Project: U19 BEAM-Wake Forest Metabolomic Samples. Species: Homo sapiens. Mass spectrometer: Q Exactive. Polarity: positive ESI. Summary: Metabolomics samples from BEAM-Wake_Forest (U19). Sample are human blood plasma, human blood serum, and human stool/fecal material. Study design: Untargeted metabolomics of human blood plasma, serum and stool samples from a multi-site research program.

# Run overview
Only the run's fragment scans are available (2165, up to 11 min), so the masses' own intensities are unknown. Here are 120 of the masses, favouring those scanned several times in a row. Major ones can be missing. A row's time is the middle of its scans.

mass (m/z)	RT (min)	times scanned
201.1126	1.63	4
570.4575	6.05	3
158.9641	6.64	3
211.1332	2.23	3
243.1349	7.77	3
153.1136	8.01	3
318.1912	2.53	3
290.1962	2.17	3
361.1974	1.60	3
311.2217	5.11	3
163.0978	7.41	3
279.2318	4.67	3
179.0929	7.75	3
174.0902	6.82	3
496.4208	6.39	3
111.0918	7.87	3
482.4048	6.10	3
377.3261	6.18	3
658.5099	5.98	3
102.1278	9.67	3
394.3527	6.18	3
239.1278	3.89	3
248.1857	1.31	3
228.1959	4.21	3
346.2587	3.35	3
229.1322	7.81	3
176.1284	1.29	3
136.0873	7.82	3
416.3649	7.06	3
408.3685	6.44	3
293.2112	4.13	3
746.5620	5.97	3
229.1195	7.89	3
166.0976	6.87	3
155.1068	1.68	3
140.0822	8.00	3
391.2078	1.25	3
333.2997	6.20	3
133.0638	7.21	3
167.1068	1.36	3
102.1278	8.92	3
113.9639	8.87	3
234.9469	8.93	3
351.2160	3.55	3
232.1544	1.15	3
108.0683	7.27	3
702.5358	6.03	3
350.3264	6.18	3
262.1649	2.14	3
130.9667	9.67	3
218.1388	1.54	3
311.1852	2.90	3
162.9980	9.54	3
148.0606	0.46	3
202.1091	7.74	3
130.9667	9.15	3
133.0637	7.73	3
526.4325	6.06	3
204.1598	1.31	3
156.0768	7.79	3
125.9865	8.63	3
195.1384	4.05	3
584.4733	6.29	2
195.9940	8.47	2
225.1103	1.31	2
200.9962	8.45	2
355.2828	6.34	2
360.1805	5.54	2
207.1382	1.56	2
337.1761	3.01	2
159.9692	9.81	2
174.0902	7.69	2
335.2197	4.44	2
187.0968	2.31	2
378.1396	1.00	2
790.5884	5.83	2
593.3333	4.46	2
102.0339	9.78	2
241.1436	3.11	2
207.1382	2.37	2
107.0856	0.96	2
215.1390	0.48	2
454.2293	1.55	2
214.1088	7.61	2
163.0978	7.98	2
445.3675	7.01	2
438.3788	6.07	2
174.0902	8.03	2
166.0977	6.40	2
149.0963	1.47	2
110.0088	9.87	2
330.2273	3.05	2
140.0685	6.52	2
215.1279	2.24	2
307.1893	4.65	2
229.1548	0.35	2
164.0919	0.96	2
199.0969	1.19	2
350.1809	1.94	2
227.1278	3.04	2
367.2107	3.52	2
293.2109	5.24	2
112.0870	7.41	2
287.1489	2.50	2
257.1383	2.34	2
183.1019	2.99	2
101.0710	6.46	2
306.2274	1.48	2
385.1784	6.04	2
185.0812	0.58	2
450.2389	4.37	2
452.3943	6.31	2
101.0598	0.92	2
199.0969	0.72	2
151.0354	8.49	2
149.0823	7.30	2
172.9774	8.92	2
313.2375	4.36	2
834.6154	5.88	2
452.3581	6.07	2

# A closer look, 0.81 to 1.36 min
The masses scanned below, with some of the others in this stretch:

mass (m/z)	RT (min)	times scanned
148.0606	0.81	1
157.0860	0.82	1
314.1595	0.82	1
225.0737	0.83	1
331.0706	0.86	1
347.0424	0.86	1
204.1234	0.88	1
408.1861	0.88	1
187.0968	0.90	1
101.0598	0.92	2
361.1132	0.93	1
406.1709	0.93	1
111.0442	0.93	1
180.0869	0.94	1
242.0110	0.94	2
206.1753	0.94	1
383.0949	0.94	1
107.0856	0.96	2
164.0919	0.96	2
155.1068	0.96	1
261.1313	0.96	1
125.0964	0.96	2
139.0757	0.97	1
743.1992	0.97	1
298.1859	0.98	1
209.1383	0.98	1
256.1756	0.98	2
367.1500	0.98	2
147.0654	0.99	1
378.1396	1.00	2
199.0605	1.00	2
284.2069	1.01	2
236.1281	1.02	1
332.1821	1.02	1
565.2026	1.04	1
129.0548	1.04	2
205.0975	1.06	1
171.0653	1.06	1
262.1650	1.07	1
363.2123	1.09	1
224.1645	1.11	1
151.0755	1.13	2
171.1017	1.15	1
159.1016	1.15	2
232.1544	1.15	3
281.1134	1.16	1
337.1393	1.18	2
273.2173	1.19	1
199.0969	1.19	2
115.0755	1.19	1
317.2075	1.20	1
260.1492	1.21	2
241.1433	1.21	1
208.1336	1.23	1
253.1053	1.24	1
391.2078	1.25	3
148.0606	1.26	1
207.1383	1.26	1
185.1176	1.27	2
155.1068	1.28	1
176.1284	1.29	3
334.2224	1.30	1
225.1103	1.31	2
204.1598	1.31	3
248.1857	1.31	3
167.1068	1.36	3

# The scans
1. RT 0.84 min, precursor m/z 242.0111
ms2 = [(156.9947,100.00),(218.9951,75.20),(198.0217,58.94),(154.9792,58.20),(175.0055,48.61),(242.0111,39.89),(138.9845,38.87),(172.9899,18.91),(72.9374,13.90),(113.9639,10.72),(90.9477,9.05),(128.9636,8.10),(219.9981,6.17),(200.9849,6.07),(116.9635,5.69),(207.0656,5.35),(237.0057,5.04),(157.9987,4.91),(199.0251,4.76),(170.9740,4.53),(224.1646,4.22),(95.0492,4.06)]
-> Reads as iron adduct ion (FeC8H12NO4+). (p = 0.91)

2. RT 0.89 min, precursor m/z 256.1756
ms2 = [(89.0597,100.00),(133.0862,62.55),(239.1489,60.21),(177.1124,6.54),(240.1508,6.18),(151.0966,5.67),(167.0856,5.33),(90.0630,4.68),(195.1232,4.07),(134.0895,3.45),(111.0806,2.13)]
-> pentaethylene glycol, OCCOCCOCCOCCOCCO; C10H22O6, [M+NH4]+. No standard was run. (p = 0.91).
Ranked candidates for C10H22O6 [M+NH4]+: pentaethylene glycol, OCCOCCOCCOCCOCCO (91%); not listed (9%)
Peaks: 239.1489 C10H23O6+; 195.1232 C8H19O5+; 177.1124 C8H17O4+; 151.0966 C6H15O4+; 133.0862 C6H13O3+; 89.0597 C4H9O2+

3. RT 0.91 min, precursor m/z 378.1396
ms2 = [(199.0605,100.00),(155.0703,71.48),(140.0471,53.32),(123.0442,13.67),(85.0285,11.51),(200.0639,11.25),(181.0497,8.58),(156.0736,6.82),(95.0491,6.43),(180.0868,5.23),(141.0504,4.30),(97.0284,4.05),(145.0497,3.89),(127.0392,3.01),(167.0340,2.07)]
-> [M+NH4]+ of C15H20O10: Glucosyringic acid, COc1cc(C(=O)O)cc(OC)c1OC1OC(CO)C(O)C(O)C1O, or an isomer much like it. (p = 0.94). Likely class: Tannins.
Ranked candidates for C15H20O10 [M+NH4]+: Glucosyringic acid, COc1cc(C(=O)O)cc(OC)c1OC1OC(CO)C(O)C(O)C1O (40%); Benzoic acid + 1O, 2MeO, O-Hex, COc1cc(C(=O)OC2OC(CO)C(O)C(O)C2O)cc(OC)c1O (12%); not listed (48%)
Peaks: 199.0605 C9H11O5+; 181.0497 C9H9O4+; 180.0868 C6H14NO5+; 155.0703 C8H11O3+; 140.0471 C7H8O3+•; 123.0442 C7H7O2+; 97.0284 C5H5O2+; 95.0491 C6H7O+; 85.0285 C4H5O2+

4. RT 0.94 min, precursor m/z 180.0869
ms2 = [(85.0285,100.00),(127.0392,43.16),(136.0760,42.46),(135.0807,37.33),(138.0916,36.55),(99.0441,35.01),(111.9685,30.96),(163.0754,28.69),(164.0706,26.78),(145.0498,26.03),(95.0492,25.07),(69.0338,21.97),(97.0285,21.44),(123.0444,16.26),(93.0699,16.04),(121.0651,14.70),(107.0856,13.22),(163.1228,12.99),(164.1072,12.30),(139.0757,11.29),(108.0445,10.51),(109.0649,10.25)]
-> C6H14NO5+; most likely C6H10O5 as [M+NH4]+. No structure assigned.

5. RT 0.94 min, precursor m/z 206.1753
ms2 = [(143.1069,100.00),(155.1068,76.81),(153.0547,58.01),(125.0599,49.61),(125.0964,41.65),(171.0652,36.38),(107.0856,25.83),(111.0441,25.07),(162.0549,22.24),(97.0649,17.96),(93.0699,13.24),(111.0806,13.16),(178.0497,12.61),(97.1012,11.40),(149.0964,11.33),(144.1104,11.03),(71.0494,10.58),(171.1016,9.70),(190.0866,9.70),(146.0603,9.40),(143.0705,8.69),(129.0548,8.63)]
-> C10H24NO3+; most likely C10H20O3 as [M+NH4]+. No structure assigned.

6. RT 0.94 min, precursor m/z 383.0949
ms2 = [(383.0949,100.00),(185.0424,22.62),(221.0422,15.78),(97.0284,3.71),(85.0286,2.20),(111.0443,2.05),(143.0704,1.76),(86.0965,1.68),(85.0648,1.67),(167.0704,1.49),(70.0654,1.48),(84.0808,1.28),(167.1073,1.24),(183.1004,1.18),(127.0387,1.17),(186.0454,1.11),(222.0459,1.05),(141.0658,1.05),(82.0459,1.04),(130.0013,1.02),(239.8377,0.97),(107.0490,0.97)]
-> Comes out with scan 3, and the two masses fit one molecule, C15H20O10, as [M+NH4]+ there and [M+Na]+ here. The ion is then C15H20NaO10+.
Peaks: 383.0949 C15H20NaO10+ (precursor); 221.0422 C9H10NaO5+; 185.0424 C6H10NaO5+; 167.1073 C10H15O2+; 167.0704 C9H11O3+; 143.0704 C7H11O3+; 127.0387 C6H7O3+; 111.0443 C6H7O2+; 107.0490 C7H7O+; 97.0284 C5H5O2+; 85.0648 C5H9O+; 85.0286 C4H5O2+

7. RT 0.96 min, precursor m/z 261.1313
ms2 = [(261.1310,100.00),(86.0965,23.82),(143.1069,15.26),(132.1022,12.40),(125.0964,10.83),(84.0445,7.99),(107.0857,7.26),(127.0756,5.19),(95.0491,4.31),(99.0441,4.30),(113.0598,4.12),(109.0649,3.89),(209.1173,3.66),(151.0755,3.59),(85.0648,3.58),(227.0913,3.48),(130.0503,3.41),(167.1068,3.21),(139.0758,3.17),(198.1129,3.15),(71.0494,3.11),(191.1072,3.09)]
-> Elutes with scan 2, and the two masses fit one molecule, C10H22O6, as [M+NH4]+ there and [M+Na]+ here. From this scan alone: Small ions: 132.1022 C6H14NO2+, 125.0964 C8H13O+, 109.0649 C7H9O+, 107.0857 C8H11+, 99.0441 C5H7O2+, 95.0491 C6H7O+, 86.0965 C5H12N+, 85.0648 C5H9O+, 84.0445 C4H6NO+, 71.0494 C4H7O+. Commonly read as 86.0965 (leucine or isoleucine immonium), 84.0445 (glutamate or glutamine fragment), though other structures fit.

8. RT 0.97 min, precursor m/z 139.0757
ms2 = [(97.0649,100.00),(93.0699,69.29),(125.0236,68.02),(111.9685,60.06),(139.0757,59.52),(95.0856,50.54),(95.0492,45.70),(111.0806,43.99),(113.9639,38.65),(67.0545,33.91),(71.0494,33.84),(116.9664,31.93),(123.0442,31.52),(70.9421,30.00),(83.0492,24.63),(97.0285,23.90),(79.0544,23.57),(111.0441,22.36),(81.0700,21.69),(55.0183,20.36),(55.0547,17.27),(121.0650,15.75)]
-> Ion formula probably C8H11O2+. This scan alone may not settle the call. (p = 0.79).
Peaks: 139.0757 C8H11O2+ (precursor); 123.0442 C7H7O2+; 121.0650 C8H9O+; 111.0806 C7H11O+; 111.0441 C6H7O2+; 97.0649 C6H9O+; 97.0285 C5H5O2+; 95.0856 C7H11+; 95.0492 C6H7O+; 93.0699 C7H9+; 83.0492 C5H7O+; 81.0700 C6H9+; 79.0544 C6H7+; 71.0494 C4H7O+; 67.0545 C5H7+; 55.0547 C4H7+; 55.0183 C3H3O+

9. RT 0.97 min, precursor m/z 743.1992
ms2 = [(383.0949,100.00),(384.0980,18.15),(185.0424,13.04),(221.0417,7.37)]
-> Elutes with scan 3, and the two masses fit one molecule, C15H20O10, as [M+NH4]+ there and [2M+Na]+ here. That would make the ion C30H40NaO20+.
Peaks: 383.0949 C15H20NaO10+; 221.0417 C9H10NaO5+; 185.0424 C6H10NaO5+

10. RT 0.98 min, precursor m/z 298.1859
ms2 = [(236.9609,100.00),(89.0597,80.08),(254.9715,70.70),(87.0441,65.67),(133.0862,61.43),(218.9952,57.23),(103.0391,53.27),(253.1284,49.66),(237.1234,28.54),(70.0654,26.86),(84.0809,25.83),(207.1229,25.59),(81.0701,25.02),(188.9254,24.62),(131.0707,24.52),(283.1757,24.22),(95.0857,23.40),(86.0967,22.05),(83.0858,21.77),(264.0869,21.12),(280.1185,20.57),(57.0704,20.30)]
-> Ion formula probably C12H28NO7+. This scan alone may not settle the call. (p = 0.90).
Peaks: 253.1284 C10H21O7+; 207.1229 C9H19O5+; 133.0862 C6H13O3+; 131.0707 C6H11O3+; 103.0391 C4H7O3+; 95.0857 C7H11+; 89.0597 C4H9O2+; 87.0441 C4H7O2+; 83.0858 C6H11+; 81.0701 C6H9+; 57.0704 C4H9+

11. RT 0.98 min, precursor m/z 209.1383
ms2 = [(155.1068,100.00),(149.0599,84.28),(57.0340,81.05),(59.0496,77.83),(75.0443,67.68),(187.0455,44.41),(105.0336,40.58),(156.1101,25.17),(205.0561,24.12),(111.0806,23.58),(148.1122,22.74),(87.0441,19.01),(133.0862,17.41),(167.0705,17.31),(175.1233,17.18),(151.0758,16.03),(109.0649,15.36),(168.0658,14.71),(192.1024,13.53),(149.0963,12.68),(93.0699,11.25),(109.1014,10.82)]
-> C9H21O5+; most likely C9H20O5 as [M+H]+. No structure assigned. (p = 0.96).
Peaks: 155.1068 C9H15O2+; 133.0862 C6H13O3+; 111.0806 C7H11O+; 109.1014 C8H13+; 109.0649 C7H9O+; 93.0699 C7H9+; 87.0441 C4H7O2+; 75.0443 C3H7O2+; 59.0496 C3H7O+; 57.0340 C3H5O+

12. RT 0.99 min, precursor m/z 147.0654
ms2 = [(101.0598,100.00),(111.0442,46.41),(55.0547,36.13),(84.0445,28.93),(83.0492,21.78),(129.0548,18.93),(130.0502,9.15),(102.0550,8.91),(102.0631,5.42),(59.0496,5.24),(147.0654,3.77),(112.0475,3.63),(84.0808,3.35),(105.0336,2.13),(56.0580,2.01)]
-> Neutral formula C6H10O4 ([M+H]+); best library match adipic acid, SMILES C(=O)(O)CCCCC(=O)O.
Peaks: 147.0654 C6H11O4+ (precursor); 129.0548 C6H9O3+; 111.0442 C6H7O2+; 101.0598 C5H9O2+; 83.0492 C5H7O+; 59.0496 C3H7O+; 55.0547 C4H7+

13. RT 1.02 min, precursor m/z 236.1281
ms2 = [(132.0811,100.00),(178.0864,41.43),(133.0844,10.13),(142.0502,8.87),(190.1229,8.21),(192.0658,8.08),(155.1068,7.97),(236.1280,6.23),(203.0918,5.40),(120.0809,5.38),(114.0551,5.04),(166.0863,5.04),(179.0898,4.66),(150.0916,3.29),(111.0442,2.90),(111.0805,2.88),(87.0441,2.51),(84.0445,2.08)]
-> Tentatively 2-(3-oxobutylamino)-3-phenylpropanoic acid, CC(=O)CCNC(Cc1ccccc1)C(=O)O (C13H17NO3, [M+H]+). (p = 0.55).
Ranked candidates for C13H17NO3 [M+H]+: 2-(3-oxobutylamino)-3-phenylpropanoic acid, CC(=O)CCNC(Cc1ccccc1)C(=O)O (55%); not listed (45%)
Peaks: 236.1280 C13H18NO3+ (precursor); 192.0658 C10H10NO3+; 190.1229 C12H16NO+; 178.0864 C10H12NO2+; 166.0863 C9H12NO2+; 155.1068 C9H15O2+; 142.0502 C6H8NO3+; 132.0811 C9H10N+; 120.0809 C8H10N+; 114.0551 C5H8NO2+

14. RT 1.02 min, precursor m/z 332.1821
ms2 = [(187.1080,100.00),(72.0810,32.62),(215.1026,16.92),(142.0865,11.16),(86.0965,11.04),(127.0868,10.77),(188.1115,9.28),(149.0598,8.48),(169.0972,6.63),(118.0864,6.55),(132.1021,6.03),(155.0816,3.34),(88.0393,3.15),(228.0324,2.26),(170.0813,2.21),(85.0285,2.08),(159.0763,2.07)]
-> Tentatively Asp-Val-Val, CC(C)C(NC(=O)C(NC(=O)C(N)CC(=O)O)C(C)C)C(=O)O or a related isomer (C14H25N3O6, [M+H]+). (p = 0.62).
Peaks: 215.1026 C9H15N2O4+; 187.1080 C8H15N2O3+; 169.0972 C8H13N2O2+; 149.0598 C9H9O2+; 142.0865 C7H12NO2+; 132.1021 C6H14NO2+; 127.0868 C6H11N2O+; 118.0864 C5H12NO2+; 86.0965 C5H12N+; 72.0810 C4H10N+

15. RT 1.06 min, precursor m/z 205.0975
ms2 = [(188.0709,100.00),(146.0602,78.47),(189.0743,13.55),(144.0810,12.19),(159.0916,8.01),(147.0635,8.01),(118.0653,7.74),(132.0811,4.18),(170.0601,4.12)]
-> [M+H]+ of Tryptophan (C11H12N2O2); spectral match. NC(Cc1c[nH]c2ccccc12)C(=O)O Ambiguous: O=C(O)CNCc1c[nH]c2ccccc12 fits too.
Peaks: 188.0709 C11H10NO2+; 170.0601 C11H8NO+; 159.0916 C10H11N2+; 146.0602 C9H8NO+; 144.0810 C10H10N+; 132.0811 C9H10N+; 118.0653 C8H8N+

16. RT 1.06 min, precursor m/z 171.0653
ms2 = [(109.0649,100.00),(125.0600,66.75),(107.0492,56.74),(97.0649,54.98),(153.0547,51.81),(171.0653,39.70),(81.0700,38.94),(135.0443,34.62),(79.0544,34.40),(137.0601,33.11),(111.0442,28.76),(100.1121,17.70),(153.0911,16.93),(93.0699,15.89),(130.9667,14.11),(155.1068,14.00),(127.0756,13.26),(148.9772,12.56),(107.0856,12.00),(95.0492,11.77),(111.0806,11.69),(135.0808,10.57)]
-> C8H11O4+; most likely C8H10O4 as [M+H]+. No structure assigned. (p = 0.89).
Peaks: 171.0653 C8H11O4+ (precursor); 153.0547 C8H9O3+; 135.0443 C8H7O2+; 127.0756 C7H11O2+; 125.0600 C7H9O2+; 111.0442 C6H7O2+; 109.0649 C7H9O+; 107.0492 C7H7O+; 97.0649 C6H9O+; 95.0492 C6H7O+; 93.0699 C7H9+; 81.0700 C6H9+; 79.0544 C6H7+

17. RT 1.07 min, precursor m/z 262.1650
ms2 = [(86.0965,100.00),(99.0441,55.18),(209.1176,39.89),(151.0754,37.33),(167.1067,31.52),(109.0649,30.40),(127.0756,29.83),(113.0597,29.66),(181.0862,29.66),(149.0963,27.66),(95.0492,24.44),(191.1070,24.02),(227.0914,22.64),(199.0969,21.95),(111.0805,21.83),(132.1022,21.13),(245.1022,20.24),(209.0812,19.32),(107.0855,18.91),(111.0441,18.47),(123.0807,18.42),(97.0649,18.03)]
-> Ion formula C12H24NO5+; adduct and structure open. (p = 0.96).
Peaks: 209.1176 C12H17O3+; 199.0969 C10H15O4+; 191.1070 C12H15O2+; 181.0862 C10H13O3+; 167.1067 C10H15O2+; 151.0754 C9H11O2+; 149.0963 C10H13O+; 127.0756 C7H11O2+; 123.0807 C8H11O+; 113.0597 C6H9O2+; 111.0805 C7H11O+; 111.0441 C6H7O2+; 109.0649 C7H9O+; 107.0855 C8H11+; 99.0441 C5H7O2+; 97.0649 C6H9O+; 95.0492 C6H7O+

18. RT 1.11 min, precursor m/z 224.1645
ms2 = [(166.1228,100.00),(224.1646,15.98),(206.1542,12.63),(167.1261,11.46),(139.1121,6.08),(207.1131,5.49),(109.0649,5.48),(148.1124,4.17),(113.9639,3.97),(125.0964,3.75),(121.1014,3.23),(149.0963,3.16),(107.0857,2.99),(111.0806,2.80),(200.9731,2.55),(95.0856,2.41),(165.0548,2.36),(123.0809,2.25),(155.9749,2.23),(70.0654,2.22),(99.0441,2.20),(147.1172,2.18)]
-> Ion formula C13H22NO2+; adduct and structure open. (p = 0.99).
Peaks: 224.1646 C13H22NO2+ (precursor); 206.1542 C13H20NO+; 166.1228 C10H16NO+; 148.1124 C10H14N+; 139.1121 C9H15O+; 109.0649 C7H9O+

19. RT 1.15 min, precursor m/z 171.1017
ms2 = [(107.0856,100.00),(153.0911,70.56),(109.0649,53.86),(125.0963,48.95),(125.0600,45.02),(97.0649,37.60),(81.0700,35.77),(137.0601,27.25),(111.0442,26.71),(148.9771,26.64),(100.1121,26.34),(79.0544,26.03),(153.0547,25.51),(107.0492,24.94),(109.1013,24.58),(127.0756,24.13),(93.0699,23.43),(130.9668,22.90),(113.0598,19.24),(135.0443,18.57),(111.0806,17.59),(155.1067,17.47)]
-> Ion formula C9H15O3+; adduct and structure open. (p = 1.00).
Peaks: 153.0911 C9H13O2+; 137.0601 C8H9O2+; 127.0756 C7H11O2+; 125.0963 C8H13O+; 125.0600 C7H9O2+; 113.0598 C6H9O2+; 111.0806 C7H11O+; 111.0442 C6H7O2+; 109.1013 C8H13+; 109.0649 C7H9O+; 107.0856 C8H11+; 107.0492 C7H7O+; 97.0649 C6H9O+; 93.0699 C7H9+; 81.0700 C6H9+; 79.0544 C6H7+

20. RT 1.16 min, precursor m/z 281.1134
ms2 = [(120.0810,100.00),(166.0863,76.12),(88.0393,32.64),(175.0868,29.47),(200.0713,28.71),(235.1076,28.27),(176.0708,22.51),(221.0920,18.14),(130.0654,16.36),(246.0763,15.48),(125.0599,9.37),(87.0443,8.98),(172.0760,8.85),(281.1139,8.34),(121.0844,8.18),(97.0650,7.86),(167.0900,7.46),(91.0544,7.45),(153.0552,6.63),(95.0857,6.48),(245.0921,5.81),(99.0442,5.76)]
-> Formula C13H16N2O5, ion [M+H]+. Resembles Asp-Phe (NC(CC(=O)O)C(O)=NC(Cc1ccccc1)C(=O)O) but not peak for peak; possibly an isomer.
Peaks: 281.1139 C13H17N2O5+ (precursor); 246.0763 C13H12NO4+; 245.0921 C13H13N2O3+; 235.1076 C12H15N2O3+; 221.0920 C11H13N2O3+; 200.0713 C12H10NO2+; 176.0708 C10H10NO2+; 175.0868 C10H11N2O+; 172.0760 C11H10NO+; 166.0863 C9H12NO2+; 130.0654 C9H8N+; 120.0810 C8H10N+; 91.0544 C7H7+; 88.0393 C3H6NO2+

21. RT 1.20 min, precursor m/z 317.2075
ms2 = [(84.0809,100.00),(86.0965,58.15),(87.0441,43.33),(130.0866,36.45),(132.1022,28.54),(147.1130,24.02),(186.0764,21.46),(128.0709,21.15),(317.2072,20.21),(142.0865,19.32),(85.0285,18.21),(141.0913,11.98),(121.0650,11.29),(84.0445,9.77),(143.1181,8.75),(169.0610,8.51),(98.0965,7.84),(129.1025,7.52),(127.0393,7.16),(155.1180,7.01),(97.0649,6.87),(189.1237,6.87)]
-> C15H29N2O5+; most likely C15H28N2O5 as [M+H]+. No structure assigned. (p = 0.77).
Ranked candidates for C15H28N2O5 [M+H]+: 9-[[(5S)-5-amino-5-carboxypentyl]amino]-9-oxononanoic acid, NC(CCCCNC(=O)CCCCCCCC(=O)O)C(=O)O (13%); 9-[[(1S)-5-amino-1-carboxypentyl]amino]-9-oxononanoic acid, NCCCCC(NC(=O)CCCCCCCC(=O)O)C(=O)O (in silico) (4%); not listed (83%)
Peaks: 317.2072 C15H29N2O5+ (precursor); 189.1237 C8H17N2O3+; 186.0764 C8H12NO4+; 169.0610 C7H9N2O3+; 155.1180 C8H15N2O+; 147.1130 C6H15N2O2+; 143.1181 C7H15N2O+; 142.0865 C7H12NO2+; 141.0913 C8H13O2+; 132.1022 C6H14NO2+; 130.0866 C6H12NO2+; 129.1025 C6H13N2O+; 128.0709 C6H10NO2+; 127.0393 C6H7O3+; 121.0650 C8H9O+; 98.0965 C6H12N+; 97.0649 C6H9O+; 87.0441 C4H7O2+; 86.0965 C5H12N+; 85.0285 C4H5O2+; 84.0809 C5H10N+; 84.0445 C4H6NO+

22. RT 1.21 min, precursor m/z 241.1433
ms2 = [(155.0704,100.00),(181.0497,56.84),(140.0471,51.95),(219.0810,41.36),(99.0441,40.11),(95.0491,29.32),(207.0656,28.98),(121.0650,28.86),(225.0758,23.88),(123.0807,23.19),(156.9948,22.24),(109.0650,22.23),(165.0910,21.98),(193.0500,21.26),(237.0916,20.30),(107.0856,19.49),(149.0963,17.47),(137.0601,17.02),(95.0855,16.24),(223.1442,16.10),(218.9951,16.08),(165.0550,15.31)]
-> Ion formula probably C13H21O4+. This spectrum alone may not be enough to confirm it. (p = 0.51).
Peaks: 165.0910 C10H13O2+; 155.0704 C8H11O3+; 149.0963 C10H13O+; 140.0471 C7H8O3+•; 137.0601 C8H9O2+; 123.0807 C8H11O+; 121.0650 C8H9O+; 109.0650 C7H9O+; 107.0856 C8H11+; 99.0441 C5H7O2+; 95.0855 C7H11+; 95.0491 C6H7O+

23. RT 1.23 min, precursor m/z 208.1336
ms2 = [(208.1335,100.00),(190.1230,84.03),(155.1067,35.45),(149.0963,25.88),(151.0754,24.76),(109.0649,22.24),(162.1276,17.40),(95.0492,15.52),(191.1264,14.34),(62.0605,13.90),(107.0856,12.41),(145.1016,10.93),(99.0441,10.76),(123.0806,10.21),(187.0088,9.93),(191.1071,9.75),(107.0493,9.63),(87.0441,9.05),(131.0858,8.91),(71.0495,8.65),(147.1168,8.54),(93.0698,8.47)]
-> Ion formula probably C12H18NO2+. (p = 0.78).
Peaks: 208.1335 C12H18NO2+ (precursor); 191.1071 C12H15O2+; 190.1230 C12H16NO+; 162.1276 C11H16N+; 155.1067 C9H15O2+; 151.0754 C9H11O2+; 149.0963 C10H13O+; 147.1168 C11H15+; 145.1016 C11H13+; 131.0858 C10H11+; 123.0806 C8H11O+; 109.0649 C7H9O+; 107.0856 C8H11+; 107.0493 C7H7O+; 99.0441 C5H7O2+; 95.0492 C6H7O+; 93.0698 C7H9+; 87.0441 C4H7O2+; 71.0495 C4H7O+; 62.0605 C2H8NO+

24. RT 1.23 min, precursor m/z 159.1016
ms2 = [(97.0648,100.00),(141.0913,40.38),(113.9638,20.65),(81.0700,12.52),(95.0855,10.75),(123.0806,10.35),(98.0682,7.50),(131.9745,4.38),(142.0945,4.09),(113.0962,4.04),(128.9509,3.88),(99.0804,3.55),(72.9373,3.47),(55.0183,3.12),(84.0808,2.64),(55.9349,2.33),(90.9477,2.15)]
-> C8H15O3+; most likely C8H14O3 as [M+H]+. No structure assigned. (p = 0.95).
Peaks: 141.0913 C8H13O2+; 123.0806 C8H11O+; 113.0962 C7H13O+; 97.0648 C6H9O+; 95.0855 C7H11+; 81.0700 C6H9+

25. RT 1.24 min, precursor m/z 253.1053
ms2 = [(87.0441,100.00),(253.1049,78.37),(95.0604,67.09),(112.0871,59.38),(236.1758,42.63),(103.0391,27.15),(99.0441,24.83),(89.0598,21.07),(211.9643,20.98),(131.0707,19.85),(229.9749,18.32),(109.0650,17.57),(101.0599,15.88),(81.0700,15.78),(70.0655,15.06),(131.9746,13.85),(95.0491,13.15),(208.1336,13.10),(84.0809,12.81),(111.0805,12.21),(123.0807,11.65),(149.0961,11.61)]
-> Precursor loses C2H8NO4P to 112.0871. Small ions: 149.0961 C10H13O+, 131.0707 C6H11O3+, 123.0807 C8H11O+, 112.0871 C5H10N3+, 111.0805 C7H11O+, 109.0650 C7H9O+, 103.0391 C4H7O3+, 101.0599 C5H9O2+, 99.0441 C5H7O2+, 95.0604 C5H7N2+, 95.0491 C6H7O+, 89.0598 C4H9O2+, 87.0441 C4H7O2+, 84.0809 C5H10N+, 81.0700 C6H9+, 70.0655 C4H8N+. Commonly read as 89.0598 (polyethylene glycol unit), 70.0655 (proline immonium), though other structures fit.

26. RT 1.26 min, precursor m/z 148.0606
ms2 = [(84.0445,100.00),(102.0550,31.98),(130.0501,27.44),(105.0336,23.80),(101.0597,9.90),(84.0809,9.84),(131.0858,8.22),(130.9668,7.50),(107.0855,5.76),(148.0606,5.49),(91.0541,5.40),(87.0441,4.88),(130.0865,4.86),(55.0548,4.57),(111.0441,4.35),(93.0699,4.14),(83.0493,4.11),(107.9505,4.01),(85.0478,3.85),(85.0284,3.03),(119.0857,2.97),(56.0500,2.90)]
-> Tentative: glutamic acid (C5H9NO4, [M+H]+), NC(CCC(=O)O)C(=O)O, or a close isomer.
Peaks: 148.0606 C5H10NO4+ (precursor); 130.0501 C5H8NO3+; 102.0550 C4H8NO2+; 85.0284 C4H5O2+; 84.0445 C4H6NO+; 56.0500 C3H6N+

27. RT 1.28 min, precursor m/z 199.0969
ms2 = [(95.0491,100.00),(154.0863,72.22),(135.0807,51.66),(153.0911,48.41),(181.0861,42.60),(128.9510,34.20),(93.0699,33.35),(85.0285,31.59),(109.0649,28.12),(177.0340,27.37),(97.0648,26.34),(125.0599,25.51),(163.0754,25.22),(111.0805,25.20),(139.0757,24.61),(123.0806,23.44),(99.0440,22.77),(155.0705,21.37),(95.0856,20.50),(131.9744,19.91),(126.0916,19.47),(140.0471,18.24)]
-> Ion formula C10H15O4+; adduct and structure open. (p = 0.93).
Peaks: 181.0861 C10H13O3+; 163.0754 C10H11O2+; 155.0705 C8H11O3+; 153.0911 C9H13O2+; 140.0471 C7H8O3+•; 139.0757 C8H11O2+; 135.0807 C9H11O+; 125.0599 C7H9O2+; 123.0806 C8H11O+; 111.0805 C7H11O+; 109.0649 C7H9O+; 99.0440 C5H7O2+; 97.0648 C6H9O+; 95.0856 C7H11+; 95.0491 C6H7O+; 93.0699 C7H9+; 85.0285 C4H5O2+

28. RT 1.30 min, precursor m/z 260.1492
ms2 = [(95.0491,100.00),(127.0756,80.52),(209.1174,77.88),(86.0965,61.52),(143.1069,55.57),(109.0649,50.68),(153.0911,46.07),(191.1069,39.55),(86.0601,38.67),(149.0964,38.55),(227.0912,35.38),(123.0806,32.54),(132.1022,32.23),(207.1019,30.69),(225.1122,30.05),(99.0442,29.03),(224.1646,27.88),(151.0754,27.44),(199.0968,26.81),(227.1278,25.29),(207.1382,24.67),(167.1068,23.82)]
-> Ion formula probably C12H22NO5+. (p = 0.77).
Peaks: 225.1122 C12H17O4+; 207.1019 C12H15O3+; 199.0968 C10H15O4+; 167.1068 C10H15O2+; 153.0911 C9H13O2+; 151.0754 C9H11O2+; 149.0964 C10H13O+; 143.1069 C8H15O2+; 132.1022 C6H14NO2+; 127.0756 C7H11O2+; 123.0806 C8H11O+; 109.0649 C7H9O+; 99.0442 C5H7O2+; 95.0491 C6H7O+; 86.0965 C5H12N+; 86.0601 C4H8NO+

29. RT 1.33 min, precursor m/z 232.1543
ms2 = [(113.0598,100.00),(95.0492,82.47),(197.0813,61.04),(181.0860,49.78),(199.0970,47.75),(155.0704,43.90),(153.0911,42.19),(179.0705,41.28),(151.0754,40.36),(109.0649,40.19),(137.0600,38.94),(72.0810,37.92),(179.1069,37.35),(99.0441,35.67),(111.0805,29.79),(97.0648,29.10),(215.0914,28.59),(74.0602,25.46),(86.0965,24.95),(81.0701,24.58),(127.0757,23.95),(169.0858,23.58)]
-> Ion formula C11H22NO4+; adduct and structure open. (p = 0.98).
Peaks: 179.1069 C11H15O2+; 169.0858 C9H13O3+; 155.0704 C8H11O3+; 153.0911 C9H13O2+; 151.0754 C9H11O2+; 137.0600 C8H9O2+; 127.0757 C7H11O2+; 113.0598 C6H9O2+; 111.0805 C7H11O+; 109.0649 C7H9O+; 99.0441 C5H7O2+; 97.0648 C6H9O+; 95.0492 C6H7O+; 81.0701 C6H9+

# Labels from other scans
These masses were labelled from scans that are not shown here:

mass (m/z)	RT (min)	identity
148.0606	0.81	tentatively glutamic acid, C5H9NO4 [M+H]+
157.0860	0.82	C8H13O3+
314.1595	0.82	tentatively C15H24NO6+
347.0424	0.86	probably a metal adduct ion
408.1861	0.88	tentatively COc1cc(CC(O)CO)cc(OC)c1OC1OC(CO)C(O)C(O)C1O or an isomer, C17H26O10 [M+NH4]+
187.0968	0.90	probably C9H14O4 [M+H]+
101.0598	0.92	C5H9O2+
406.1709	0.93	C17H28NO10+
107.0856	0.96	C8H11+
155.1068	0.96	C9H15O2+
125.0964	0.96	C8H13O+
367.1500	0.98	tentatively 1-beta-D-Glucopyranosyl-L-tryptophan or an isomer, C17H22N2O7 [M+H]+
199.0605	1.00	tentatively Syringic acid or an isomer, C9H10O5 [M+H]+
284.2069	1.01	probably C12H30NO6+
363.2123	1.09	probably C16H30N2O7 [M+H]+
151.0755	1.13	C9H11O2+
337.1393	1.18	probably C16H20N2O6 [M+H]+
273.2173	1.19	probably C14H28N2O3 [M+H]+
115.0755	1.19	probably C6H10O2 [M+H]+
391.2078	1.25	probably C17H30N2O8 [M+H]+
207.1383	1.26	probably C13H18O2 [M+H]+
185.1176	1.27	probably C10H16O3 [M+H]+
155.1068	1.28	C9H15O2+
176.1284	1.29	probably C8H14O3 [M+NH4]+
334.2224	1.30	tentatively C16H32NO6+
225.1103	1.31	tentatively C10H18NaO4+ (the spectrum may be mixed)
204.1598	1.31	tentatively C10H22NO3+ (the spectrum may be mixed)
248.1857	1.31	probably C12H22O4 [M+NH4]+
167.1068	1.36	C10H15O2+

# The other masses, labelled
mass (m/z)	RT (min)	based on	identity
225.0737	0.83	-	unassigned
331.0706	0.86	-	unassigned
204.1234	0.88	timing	probably [M+NH4]+ of the molecule that gives 187.0968 (C9H14O4)
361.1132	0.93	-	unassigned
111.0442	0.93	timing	probably [M+H-2H2O]+ of the molecule that gives 147.0654 (putatively adipic acid)
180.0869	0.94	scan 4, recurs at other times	probably C6H10O5 [M+NH4]+ (perhaps background, or a peak's tail)
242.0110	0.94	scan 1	probably an iron adduct ion
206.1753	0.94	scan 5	probably C10H20O3 [M+NH4]+
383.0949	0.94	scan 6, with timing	probably [M+Na]+ of the molecule that gives 378.1396 (Glucosyringic acid or an isomer)
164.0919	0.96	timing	probably [M+NH4]+ of the molecule that gives 147.0654 (putatively adipic acid)
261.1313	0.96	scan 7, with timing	probably [M+Na]+ of the molecule that gives 256.1756 (pentaethylene glycol), usually a lab contaminant
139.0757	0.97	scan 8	tentatively C8H11O2+
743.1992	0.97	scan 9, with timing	probably [2M+Na]+ of the molecule that gives 378.1396 (Glucosyringic acid or an isomer)
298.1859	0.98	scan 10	tentatively C12H28NO7+
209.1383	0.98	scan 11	probably C9H20O5 [M+H]+
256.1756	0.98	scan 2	pentaethylene glycol, C10H22O6 [M+NH4]+, usually a lab contaminant
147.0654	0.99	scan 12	putatively adipic acid, C6H10O4 [M+H]+
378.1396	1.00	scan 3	Glucosyringic acid or an isomer, C15H20O10 [M+NH4]+
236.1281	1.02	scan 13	tentatively 2-(3-oxobutylamino)-3-phenylpropanoic acid, C13H17NO3 [M+H]+
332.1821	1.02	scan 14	tentatively Asp-Val-Val or an isomer, C14H25N3O6 [M+H]+
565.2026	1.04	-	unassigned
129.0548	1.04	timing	probably [M+H-H2O]+ of the molecule that gives 147.0654 (putatively adipic acid)
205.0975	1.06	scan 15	putatively Tryptophan or an isomer, C11H12N2O2 [M+H]+
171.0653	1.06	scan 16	probably C8H10O4 [M+H]+
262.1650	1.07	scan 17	C12H24NO5+
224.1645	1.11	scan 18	C13H22NO2+
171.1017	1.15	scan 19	C9H15O3+
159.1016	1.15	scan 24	probably C8H14O3 [M+H]+
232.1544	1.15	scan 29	C11H22NO4+
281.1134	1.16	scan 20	tentatively Asp-Phe or an isomer, C13H16N2O5 [M+H]+
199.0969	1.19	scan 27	C10H15O4+
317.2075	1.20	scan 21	probably C15H28N2O5 [M+H]+
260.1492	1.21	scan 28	tentatively C12H22NO5+
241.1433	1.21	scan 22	tentatively C13H21O4+
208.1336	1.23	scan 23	tentatively C12H18NO2+
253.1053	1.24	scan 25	unassigned
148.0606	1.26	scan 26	tentatively glutamic acid or an isomer, C5H9NO4 [M+H]+

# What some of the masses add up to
- At 0.90 min, 2 masses probably come from one molecule, C9H14O4: 187.0968 [M+H]+ and 204.1234 [M+NH4]+.
- At 0.98 min, 2 masses probably come from one molecule, pentaethylene glycol (C10H22O6), usually a lab contaminant: 256.1756 [M+NH4]+ and 261.1313 [M+Na]+.
- At 0.99 min, 4 masses probably come from one molecule, putatively adipic acid (C6H10O4): 147.0654 [M+H]+, 164.0919 [M+NH4]+, 129.0548 [M+H-H2O]+ and 111.0442 [M+H-2H2O]+.
- At 1.00 min, 3 masses probably come from one molecule, Glucosyringic acid or an isomer (C15H20O10): 378.1396 [M+NH4]+, 383.0949 [M+Na]+ and 743.1992 [2M+Na]+.